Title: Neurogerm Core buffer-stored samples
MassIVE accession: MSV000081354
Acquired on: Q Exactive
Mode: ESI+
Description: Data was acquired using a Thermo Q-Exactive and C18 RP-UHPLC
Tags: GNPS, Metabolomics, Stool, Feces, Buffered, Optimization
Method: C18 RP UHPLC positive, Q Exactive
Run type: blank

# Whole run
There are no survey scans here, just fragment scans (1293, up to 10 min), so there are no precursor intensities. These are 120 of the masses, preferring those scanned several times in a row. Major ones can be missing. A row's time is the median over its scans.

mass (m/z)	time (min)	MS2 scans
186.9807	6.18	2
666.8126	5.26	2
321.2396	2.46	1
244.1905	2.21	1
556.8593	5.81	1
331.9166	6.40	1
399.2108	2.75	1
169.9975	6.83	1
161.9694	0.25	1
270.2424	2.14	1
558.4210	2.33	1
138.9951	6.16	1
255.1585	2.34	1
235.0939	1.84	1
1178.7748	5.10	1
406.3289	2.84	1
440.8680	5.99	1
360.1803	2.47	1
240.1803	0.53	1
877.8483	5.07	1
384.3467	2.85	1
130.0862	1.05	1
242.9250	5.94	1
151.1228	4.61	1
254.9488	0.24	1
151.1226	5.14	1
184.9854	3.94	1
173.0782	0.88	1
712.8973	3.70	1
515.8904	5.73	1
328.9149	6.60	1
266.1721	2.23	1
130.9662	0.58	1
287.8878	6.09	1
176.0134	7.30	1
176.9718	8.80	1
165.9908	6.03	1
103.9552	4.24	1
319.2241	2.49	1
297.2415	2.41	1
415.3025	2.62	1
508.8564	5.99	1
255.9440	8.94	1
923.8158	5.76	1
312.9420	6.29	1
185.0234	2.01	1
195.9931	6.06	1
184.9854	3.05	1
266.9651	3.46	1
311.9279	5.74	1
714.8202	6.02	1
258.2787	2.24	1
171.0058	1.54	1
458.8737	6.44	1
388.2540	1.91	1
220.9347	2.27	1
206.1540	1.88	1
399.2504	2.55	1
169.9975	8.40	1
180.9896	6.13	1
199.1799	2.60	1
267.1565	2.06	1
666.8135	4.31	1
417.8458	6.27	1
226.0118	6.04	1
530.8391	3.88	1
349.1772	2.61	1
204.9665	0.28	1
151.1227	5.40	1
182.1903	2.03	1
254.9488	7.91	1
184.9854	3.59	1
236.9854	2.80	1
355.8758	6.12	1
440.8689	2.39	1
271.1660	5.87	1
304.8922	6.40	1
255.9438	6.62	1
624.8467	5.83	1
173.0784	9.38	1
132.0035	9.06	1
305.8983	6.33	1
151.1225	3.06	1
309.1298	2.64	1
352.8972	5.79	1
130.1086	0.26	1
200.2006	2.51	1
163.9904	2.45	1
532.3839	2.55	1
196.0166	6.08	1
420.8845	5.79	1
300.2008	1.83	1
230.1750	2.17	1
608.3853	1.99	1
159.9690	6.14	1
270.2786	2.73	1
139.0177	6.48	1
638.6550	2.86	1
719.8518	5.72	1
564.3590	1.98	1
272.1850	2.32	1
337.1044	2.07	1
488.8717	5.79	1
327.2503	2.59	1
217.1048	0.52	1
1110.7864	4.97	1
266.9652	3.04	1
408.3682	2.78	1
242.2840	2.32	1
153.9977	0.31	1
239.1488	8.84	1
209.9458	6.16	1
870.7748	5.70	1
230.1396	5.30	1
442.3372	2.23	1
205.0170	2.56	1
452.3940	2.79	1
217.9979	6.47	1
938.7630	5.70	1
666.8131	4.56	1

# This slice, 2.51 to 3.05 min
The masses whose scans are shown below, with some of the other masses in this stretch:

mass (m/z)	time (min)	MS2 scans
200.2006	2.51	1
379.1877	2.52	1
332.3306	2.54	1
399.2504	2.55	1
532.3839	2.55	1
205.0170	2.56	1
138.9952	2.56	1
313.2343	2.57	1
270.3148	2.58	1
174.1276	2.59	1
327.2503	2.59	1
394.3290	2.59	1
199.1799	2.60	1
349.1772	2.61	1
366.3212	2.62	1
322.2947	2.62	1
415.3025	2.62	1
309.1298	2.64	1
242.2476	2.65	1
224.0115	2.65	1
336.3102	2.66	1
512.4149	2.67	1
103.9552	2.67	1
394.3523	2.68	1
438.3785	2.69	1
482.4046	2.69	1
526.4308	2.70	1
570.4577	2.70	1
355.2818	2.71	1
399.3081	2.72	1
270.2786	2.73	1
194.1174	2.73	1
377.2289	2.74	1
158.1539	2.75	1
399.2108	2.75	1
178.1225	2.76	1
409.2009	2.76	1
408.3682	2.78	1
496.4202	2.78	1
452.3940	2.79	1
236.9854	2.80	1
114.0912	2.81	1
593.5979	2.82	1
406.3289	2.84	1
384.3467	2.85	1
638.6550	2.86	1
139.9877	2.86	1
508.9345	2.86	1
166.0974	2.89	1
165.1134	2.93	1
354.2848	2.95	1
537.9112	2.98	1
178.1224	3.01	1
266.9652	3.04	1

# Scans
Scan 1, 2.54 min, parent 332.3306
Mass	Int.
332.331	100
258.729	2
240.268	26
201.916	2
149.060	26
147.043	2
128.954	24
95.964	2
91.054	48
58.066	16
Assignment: No confident formula. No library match.

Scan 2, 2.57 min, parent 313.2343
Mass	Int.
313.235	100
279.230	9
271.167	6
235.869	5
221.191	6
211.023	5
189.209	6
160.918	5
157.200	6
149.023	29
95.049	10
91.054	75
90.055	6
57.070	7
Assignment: Candidate ion formulas, none certain: C16H34NaO4+, score 0.09. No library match.

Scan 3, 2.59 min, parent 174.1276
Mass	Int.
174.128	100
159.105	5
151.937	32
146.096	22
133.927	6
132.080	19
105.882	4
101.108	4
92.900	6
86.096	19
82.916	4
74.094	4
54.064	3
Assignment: Ion C12H16N+, likely [M+H]+ of C12H15N; structure open.
Peak assignments: 86.096 C5H12N+ | 132.080 C9H10N+ | 146.096 C10H12N+ | 159.105 C11H13N+• | 174.128 precursor
Candidates, with the chance of each: Julolidine, c1cc2c3c(c1)CCCN3CCC2 as [M+H]+ (17%) | 2,3,3a,4,5,6-hexahydro-1H-benzo[de]quinoline, c1cc2c3c(c1)NCCC3CCC2 as [M+H]+ (5%) | Pentedrone, CCCC(NC)C(=O)c1ccccc1 as [M+H-H2O]+ (5%) | other (73%)

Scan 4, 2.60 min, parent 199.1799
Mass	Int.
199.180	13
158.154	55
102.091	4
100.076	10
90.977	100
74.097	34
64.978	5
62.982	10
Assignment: Ion formula probably C11H23N2O+.

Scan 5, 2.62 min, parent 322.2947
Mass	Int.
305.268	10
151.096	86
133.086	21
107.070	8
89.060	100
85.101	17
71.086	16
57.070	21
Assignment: Likely 2-[2-(2-undecoxyethoxy)ethoxy]ethanol, CCCCCCCCCCCOCCOCCOCCO or a close isomer (C17H36O4, [M+NH4]+).
Peak assignments: 57.070 C4H9+ | 71.086 C5H11+ | 85.101 C6H13+ | 107.070 C4H11O3+ | 151.096 C6H15O4+ | 305.268 C17H37O4+

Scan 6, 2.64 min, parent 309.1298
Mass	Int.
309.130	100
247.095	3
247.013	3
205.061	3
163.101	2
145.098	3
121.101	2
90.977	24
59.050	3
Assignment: No confident formula. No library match.

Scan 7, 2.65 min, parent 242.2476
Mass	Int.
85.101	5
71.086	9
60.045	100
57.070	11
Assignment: Ion C15H32NO+, likely [M+H]+ of C15H31NO; structure open.
Peak assignments: 57.070 C4H9+ | 60.045 C2H6NO+ | 71.086 C5H11+ | 85.101 C6H13+
Candidates for C15H31NO [M+H]+, with the chance of each: N-tridecan-2-ylacetamide, CCCCCCCCCCCC(C)NC(C)=O (7%) | N-tridecylacetamide, CCCCCCCCCCCCCNC(C)=O (7%) | 6-Acetamidotridecane, CCCCCCCC(CCCCC)NC(C)=O (5%) | other (81%)

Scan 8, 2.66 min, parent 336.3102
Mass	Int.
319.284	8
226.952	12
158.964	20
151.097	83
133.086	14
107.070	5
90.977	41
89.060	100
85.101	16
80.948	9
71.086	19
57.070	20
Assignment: [M+NH4]+ of C18H38O4: Triethylene Glycol Monododecyl Ether, CCCCCCCCCCCCOCCOCCOCCO, or an isomer much like it.
Peak assignments: 57.070 C4H9+ | 71.086 C5H11+ | 85.101 C6H13+ | 107.070 C4H11O3+ | 151.097 C6H15O4+ | 319.284 C18H39O4+
Candidates for C18H38O4 [M+NH4]+, with the chance of each: Triethylene Glycol Monododecyl Ether, CCCCCCCCCCCCOCCOCCOCCO (38%) | 2-[2-(2-dodecan-2-yloxyethoxy)ethoxy]ethanol, CCCCCCCCCCC(C)OCCOCCOCCO (5%) | 2-[2-(2-dodecan-3-yloxyethoxy)ethoxy]ethanol, CCCCCCCCCC(CC)OCCOCCOCCO (4%) | other (53%)

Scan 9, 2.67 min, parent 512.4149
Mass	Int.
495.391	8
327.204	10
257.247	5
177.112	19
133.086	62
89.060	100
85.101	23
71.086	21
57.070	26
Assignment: Tentatively Dodecylheptaglycol, CCCCCCCCCCCCOCCOCCOCCOCCOCCOCCOCCO or a related isomer (C26H54O8, [M+NH4]+). Likely class: Organooxygen compounds.
Peak assignments: 57.070 C4H9+ | 71.086 C5H11+ | 85.101 C6H13+ | 89.060 C4H9O2+ | 133.086 C6H13O3+ | 177.112 C8H17O4+ | 257.247 C16H33O2+ | 495.391 C26H55O8+
Candidates for C26H54O8 [M+NH4]+, with the chance of each: Dodecylheptaglycol, CCCCCCCCCCCCOCCOCCOCCOCCOCCOCCOCCO (33%) | other (67%)

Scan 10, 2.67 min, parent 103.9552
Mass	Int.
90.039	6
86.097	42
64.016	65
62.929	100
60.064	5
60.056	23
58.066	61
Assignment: No confident formula. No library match.

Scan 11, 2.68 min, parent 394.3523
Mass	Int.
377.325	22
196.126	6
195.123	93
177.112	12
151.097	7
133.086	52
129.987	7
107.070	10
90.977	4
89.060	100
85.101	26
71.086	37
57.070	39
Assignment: Ion C21H48NO5+, likely [M+NH4]+ of C21H44O5; structure open.
Peak assignments: 57.070 C4H9+ | 71.086 C5H11+ | 85.101 C6H13+ | 107.070 C4H11O3+ | 151.097 C6H15O4+ | 195.123 C8H19O5+ | 377.325 C21H45O5+

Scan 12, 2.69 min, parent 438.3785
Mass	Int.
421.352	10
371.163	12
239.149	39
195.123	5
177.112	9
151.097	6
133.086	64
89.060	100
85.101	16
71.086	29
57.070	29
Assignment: Ion C23H52NO6+, likely [M+NH4]+ of C23H48O6; structure open.
Peak assignments: 57.070 C4H9+ | 71.086 C5H11+ | 85.101 C6H13+ | 151.097 C6H15O4+ | 195.123 C8H19O5+ | 239.149 C10H23O6+ | 421.352 C23H49O6+

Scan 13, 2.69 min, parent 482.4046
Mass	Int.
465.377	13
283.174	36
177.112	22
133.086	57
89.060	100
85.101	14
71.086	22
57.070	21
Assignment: Ion C25H56NO7+, likely [M+NH4]+ of C25H52O7; structure open.
Peak assignments: 57.070 C4H9+ | 71.086 C5H11+ | 85.101 C6H13+ | 283.174 C12H27O7+ | 465.377 C25H53O7+
Candidates for C25H52O7 [M+NH4]+, with the chance of each: CCCCCCCCCCCCCOCCOCCOCCOCCOCCOCCO (28%) | CCCCCCCCCCCC(C)OCCOCCOCCOCCOCCOCCO (in silico) (6%) | other (66%)

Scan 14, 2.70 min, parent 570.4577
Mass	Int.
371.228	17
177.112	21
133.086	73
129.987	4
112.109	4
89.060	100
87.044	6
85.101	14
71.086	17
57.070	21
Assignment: Ion C29H64NO9+, likely [M+NH4]+ of C29H60O9; structure open. Likely class: Organooxygen compounds.
Peak assignments: 57.070 C4H9+ | 71.086 C5H11+ | 85.101 C6H13+ | 87.044 C4H7O2+ | 89.060 C4H9O2+ | 133.086 C6H13O3+ | 177.112 C8H17O4+ | 371.228 C16H35O9+
Candidates for C29H60O9 [M+NH4]+, with the chance of each: CCCCCCCCCCCC(C)OCCOCCOCCOCCOCCOCCOCCOCCO (26%) | CCCCCCCCCCCCCOCCOCCOCCOCCOCCOCCOCCOCCO (14%) | CCCCCCCCCCC(CC)OCCOCCOCCOCCOCCOCCOCCOCCO (in silico) (4%) | CCCCCCC(CCCCCC)OCCOCCOCCOCCOCCOCCOCCOCCO (in silico) (3%) | other (53%)

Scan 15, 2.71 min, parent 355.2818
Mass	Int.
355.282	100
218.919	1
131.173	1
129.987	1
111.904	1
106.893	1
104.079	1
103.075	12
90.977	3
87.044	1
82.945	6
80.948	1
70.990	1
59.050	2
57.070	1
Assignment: Ion C19H40NaO4+, likely [M+Na]+ of C19H40O4; structure open. This ion alone may not settle the call.
Peak assignments: 57.070 C4H9+ | 59.050 C3H7O+ | 87.044 C4H7O2+ | 103.075 C5H11O2+ | 355.282 precursor

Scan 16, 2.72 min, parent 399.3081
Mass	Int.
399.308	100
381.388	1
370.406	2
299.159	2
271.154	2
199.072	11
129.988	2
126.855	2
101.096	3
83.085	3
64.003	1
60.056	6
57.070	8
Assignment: Comes out with scan 11, and together they fit one molecule, C21H44O5, as [M+NH4]+ there and [M+Na]+ here. So this ion is probably C21H44NaO5+.

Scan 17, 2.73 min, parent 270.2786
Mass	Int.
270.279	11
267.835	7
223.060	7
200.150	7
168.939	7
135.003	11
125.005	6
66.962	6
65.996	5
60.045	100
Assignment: Ion formula probably C17H36NO+.
Peak assignments: 60.045 C2H6NO+ | 270.279 precursor

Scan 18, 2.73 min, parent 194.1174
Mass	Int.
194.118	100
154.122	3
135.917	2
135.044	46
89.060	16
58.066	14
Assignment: Ion C11H16NO2+, likely [M+H]+ of C11H15NO2; structure open.
Peak assignments: 58.066 C3H8N+ | 135.044 C8H7O2+ | 194.118 precursor
Candidates for C11H15NO2 [M+H]+, with the chance of each: 1,3-Benzodioxolylbutanamine, CCC(N)Cc1ccc2c(c1)OCO2 (7%) | CNC(C)Cc1cccc(C(=O)O)c1 (in silico) (4%) | other (89%)

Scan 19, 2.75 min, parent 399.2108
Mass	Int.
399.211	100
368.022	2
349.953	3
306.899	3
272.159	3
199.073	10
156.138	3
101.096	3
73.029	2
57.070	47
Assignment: No confident formula. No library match.

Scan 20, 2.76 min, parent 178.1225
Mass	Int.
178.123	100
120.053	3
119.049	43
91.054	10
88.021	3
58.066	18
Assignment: Ion formula C11H16NO+; adduct and structure open. Likely class: Benzene and substituted derivatives.
Peak assignments: 58.066 C3H8N+ | 91.054 C7H7+ | 119.049 C8H7O+ | 178.123 precursor
Candidates for C11H16NO [M]+, with the chance of each: (3-formylphenyl)methyl-trimethylazanium, C[N+](C)(C)Cc1cccc(C=O)c1 (34%) | (2-formylphenyl)methyl-trimethylazanium, C[N+](C)(C)Cc1ccccc1C=O (27%) | trimethyl(phenacyl)azanium, C[N+](C)(C)CC(=O)c1ccccc1 (16%) | (4-formylphenyl)methyl-trimethylazanium, C[N+](C)(C)Cc1ccc(C=O)cc1 (4%) | other (19%)

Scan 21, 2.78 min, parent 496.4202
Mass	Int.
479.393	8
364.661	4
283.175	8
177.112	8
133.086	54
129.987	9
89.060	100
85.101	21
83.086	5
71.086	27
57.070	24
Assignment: Tentatively 3,6,9,12,15,18-Hexaoxadotriacontan-1-ol, CCCCCCCCCCCCCCOCCOCCOCCOCCOCCOCCO or a related isomer (C26H54O7, [M+NH4]+). Likely class: Organooxygen compounds.
Peak assignments: 57.070 C4H9+ | 71.086 C5H11+ | 83.086 C6H11+ | 85.101 C6H13+ | 283.175 C12H27O7+ | 479.393 C26H55O7+

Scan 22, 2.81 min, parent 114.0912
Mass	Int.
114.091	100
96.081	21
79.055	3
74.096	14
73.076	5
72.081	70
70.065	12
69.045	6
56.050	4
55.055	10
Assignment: Ion formula C6H12NO+; adduct and structure open.
Peak assignments: 55.055 C4H7+ | 56.050 C3H6N+ | 70.065 C4H8N+ | 72.081 C4H10N+ | 79.055 C6H7+ | 96.081 C6H10N+ | 114.091 precursor

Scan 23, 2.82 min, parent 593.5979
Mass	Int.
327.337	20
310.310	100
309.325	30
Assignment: Ion C38H77N2O2+, likely [M+H]+ of C38H76N2O2; structure open.
Peak assignments: 309.325 C20H41N2+ | 310.310 C20H40NO+ | 327.337 C20H43N2O+
Candidates for C38H76N2O2 [M+H]+, with the chance of each: CCCCCCCCCCCCCCCCCC(=O)NCCNC(=O)CCCCCCCCCCCCCCCCC (59%) | other (41%)

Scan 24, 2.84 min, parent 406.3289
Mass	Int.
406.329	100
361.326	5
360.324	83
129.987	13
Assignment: Ion C23H45NNaO3+, likely [M+Na]+ of C23H45NO3; structure open. This ion alone may not settle the call.
Peak assignments: 360.324 C22H43NNaO+ | 406.329 precursor

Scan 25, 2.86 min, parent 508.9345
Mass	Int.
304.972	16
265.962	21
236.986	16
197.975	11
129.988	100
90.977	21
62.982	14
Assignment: Likely inorganic or metal-containing ion.

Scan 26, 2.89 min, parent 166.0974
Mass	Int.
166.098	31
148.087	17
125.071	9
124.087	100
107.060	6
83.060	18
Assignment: Ion C8H12N3O+, likely [M+H]+ of C8H11N3O; structure open.
Peak assignments: 83.060 C4H7N2+ | 107.060 C6H7N2+ | 124.087 C6H10N3+ | 125.071 C6H9N2O+ | 148.087 C8H10N3+ | 166.098 precursor
Candidates for C8H11N3O [M+H]+, with the chance of each: N-(2,5-dimethylpyrimidin-4-yl)acetamide, CC(=O)Nc1nc(C)ncc1C (in silico) (9%) | CC(=O)Nc1cnc(C)nc1C (in silico) (4%) | CC(=O)Nc1nc(C)cnc1C (in silico) (4%) | other (83%)

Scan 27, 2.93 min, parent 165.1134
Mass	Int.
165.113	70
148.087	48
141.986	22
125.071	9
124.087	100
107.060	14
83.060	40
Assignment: Ion formula C8H13N4+; adduct and structure open.
Peak assignments: 83.060 C4H7N2+ | 107.060 C6H7N2+ | 124.087 C6H10N3+ | 148.087 C8H10N3+ | 165.113 precursor

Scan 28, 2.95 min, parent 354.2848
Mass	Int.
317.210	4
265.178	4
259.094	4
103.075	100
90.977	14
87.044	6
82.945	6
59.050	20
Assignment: Ion C17H40NO6+, likely [M+NH4]+ of C17H36O6; structure open.
Peak assignments: 59.050 C3H7O+ | 87.044 C4H7O2+ | 103.075 C5H11O2+
Candidates for C17H36O6 [M+NH4]+, with the chance of each: CCCCOCCOCCOCOCCOCCOCCCC (35%) | other (65%)

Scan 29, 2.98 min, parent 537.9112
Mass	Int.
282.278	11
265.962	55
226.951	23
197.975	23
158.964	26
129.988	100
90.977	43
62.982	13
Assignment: Likely inorganic or metal-containing ion.

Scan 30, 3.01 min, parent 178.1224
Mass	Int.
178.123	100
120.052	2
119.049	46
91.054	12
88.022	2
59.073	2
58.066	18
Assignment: Ion formula C11H16NO+; adduct and structure open. Likely class: Benzene and substituted derivatives.
Peak assignments: 58.066 C3H8N+ | 91.054 C7H7+ | 119.049 C8H7O+ | 178.123 precursor
Candidates for C11H16NO [M]+, with the chance of each: (3-formylphenyl)methyl-trimethylazanium, C[N+](C)(C)Cc1cccc(C=O)c1 (34%) | (2-formylphenyl)methyl-trimethylazanium, C[N+](C)(C)Cc1ccccc1C=O (27%) | trimethyl(phenacyl)azanium, C[N+](C)(C)CC(=O)c1ccccc1 (16%) | (4-formylphenyl)methyl-trimethylazanium, C[N+](C)(C)Cc1ccc(C=O)cc1 (4%) | other (19%)

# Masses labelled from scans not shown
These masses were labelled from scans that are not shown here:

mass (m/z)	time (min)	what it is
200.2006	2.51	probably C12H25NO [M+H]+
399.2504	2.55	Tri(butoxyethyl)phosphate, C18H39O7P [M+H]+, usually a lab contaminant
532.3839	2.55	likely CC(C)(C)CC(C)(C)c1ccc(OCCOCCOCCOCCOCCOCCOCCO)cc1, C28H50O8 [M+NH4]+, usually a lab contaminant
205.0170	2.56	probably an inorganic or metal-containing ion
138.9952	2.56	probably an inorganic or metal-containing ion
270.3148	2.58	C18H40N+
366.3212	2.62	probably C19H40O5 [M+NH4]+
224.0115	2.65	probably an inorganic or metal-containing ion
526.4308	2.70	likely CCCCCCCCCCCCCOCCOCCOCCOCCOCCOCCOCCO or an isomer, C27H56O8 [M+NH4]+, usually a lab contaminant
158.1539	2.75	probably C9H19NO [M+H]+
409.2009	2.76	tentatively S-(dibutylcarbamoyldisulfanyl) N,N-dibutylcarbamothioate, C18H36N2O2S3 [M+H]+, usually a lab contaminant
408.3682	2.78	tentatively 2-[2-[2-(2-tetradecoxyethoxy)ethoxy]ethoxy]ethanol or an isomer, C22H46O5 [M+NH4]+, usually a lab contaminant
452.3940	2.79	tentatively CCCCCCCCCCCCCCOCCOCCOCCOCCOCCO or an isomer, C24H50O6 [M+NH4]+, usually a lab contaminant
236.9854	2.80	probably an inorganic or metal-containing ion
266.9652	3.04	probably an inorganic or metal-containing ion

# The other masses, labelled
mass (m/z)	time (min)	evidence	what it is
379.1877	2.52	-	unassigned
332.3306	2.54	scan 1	unassigned
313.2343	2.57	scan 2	unassigned
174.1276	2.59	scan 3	probably C12H15N [M+H]+
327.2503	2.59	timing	probably [M+Na]+ of the molecule that gives 322.2947 (likely 2-[2-(2-undecoxyethoxy)ethoxy]ethanol or an isomer), usually a lab contaminant
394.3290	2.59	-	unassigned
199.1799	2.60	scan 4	tentatively C11H23N2O+
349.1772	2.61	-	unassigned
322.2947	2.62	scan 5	likely 2-[2-(2-undecoxyethoxy)ethoxy]ethanol or an isomer, C17H36O4 [M+NH4]+, usually a lab contaminant
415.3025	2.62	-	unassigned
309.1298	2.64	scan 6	unassigned
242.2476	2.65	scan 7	probably C15H31NO [M+H]+
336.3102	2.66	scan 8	Triethylene Glycol Monododecyl Ether or an isomer, C18H38O4 [M+NH4]+, usually a lab contaminant
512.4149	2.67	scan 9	tentatively Dodecylheptaglycol or an isomer, C26H54O8 [M+NH4]+, usually a lab contaminant
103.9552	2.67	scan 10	unassigned
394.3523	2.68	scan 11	probably C21H44O5 [M+NH4]+, in a PEG-type series, so probably a contaminant
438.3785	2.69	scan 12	probably C23H48O6 [M+NH4]+, in a PEG-type series, so probably a contaminant
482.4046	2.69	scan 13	probably C25H52O7 [M+NH4]+, in a PEG-type series, so probably a contaminant
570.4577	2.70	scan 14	probably C29H60O9 [M+NH4]+, in a PEG-type series, so probably a contaminant
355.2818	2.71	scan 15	probably C19H40O4 [M+Na]+
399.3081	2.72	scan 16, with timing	probably [M+Na]+ of the molecule that gives 394.3523 (C21H44O5), in a PEG-type series, so probably a contaminant
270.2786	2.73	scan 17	tentatively C17H36NO+
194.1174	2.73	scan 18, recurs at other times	probably C11H15NO2 [M+H]+ (perhaps background, or a peak's tail)
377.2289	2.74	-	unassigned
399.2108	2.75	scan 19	unassigned
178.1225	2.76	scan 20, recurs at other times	C11H16NO+ (perhaps background, or a peak's tail)
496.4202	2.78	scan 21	tentatively 3,6,9,12,15,18-Hexaoxadotriacontan-1-ol or an isomer, C26H54O7 [M+NH4]+, usually a lab contaminant
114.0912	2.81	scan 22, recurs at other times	C6H12NO+ (perhaps background, or a peak's tail)
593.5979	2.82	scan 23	probably C38H76N2O2 [M+H]+
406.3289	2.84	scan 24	probably C23H45NO3 [M+Na]+
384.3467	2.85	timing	probably [M+H]+ of the molecule that gives 406.3289 (C23H45NO3)
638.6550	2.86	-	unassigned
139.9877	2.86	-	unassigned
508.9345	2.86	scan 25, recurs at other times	probably an inorganic or metal-containing ion (perhaps background, or a peak's tail)
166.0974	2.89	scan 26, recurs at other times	probably C8H11N3O [M+H]+ (perhaps background, or a peak's tail)
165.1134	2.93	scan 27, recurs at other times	C8H13N4+ (perhaps background, or a peak's tail)
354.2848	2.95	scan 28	probably C17H36O6 [M+NH4]+
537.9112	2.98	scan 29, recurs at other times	probably an inorganic or metal-containing ion (perhaps background, or a peak's tail)
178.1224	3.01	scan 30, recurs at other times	C11H16NO+ (perhaps background, or a peak's tail)

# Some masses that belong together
- At 2.62 min, 2 masses probably come from one molecule, likely 2-[2-(2-undecoxyethoxy)ethoxy]ethanol or an isomer (C17H36O4), usually a lab contaminant: 322.2947 [M+NH4]+ and 327.2503 [M+Na]+.
- At 2.68 min, 2 masses probably come from one molecule, C21H44O5, in a PEG-type series, so probably a contaminant: 394.3523 [M+NH4]+ and 399.3081 [M+Na]+.
- At 2.84 min, 2 masses probably come from one molecule, C23H45NO3: 406.3289 [M+Na]+ and 384.3467 [M+H]+.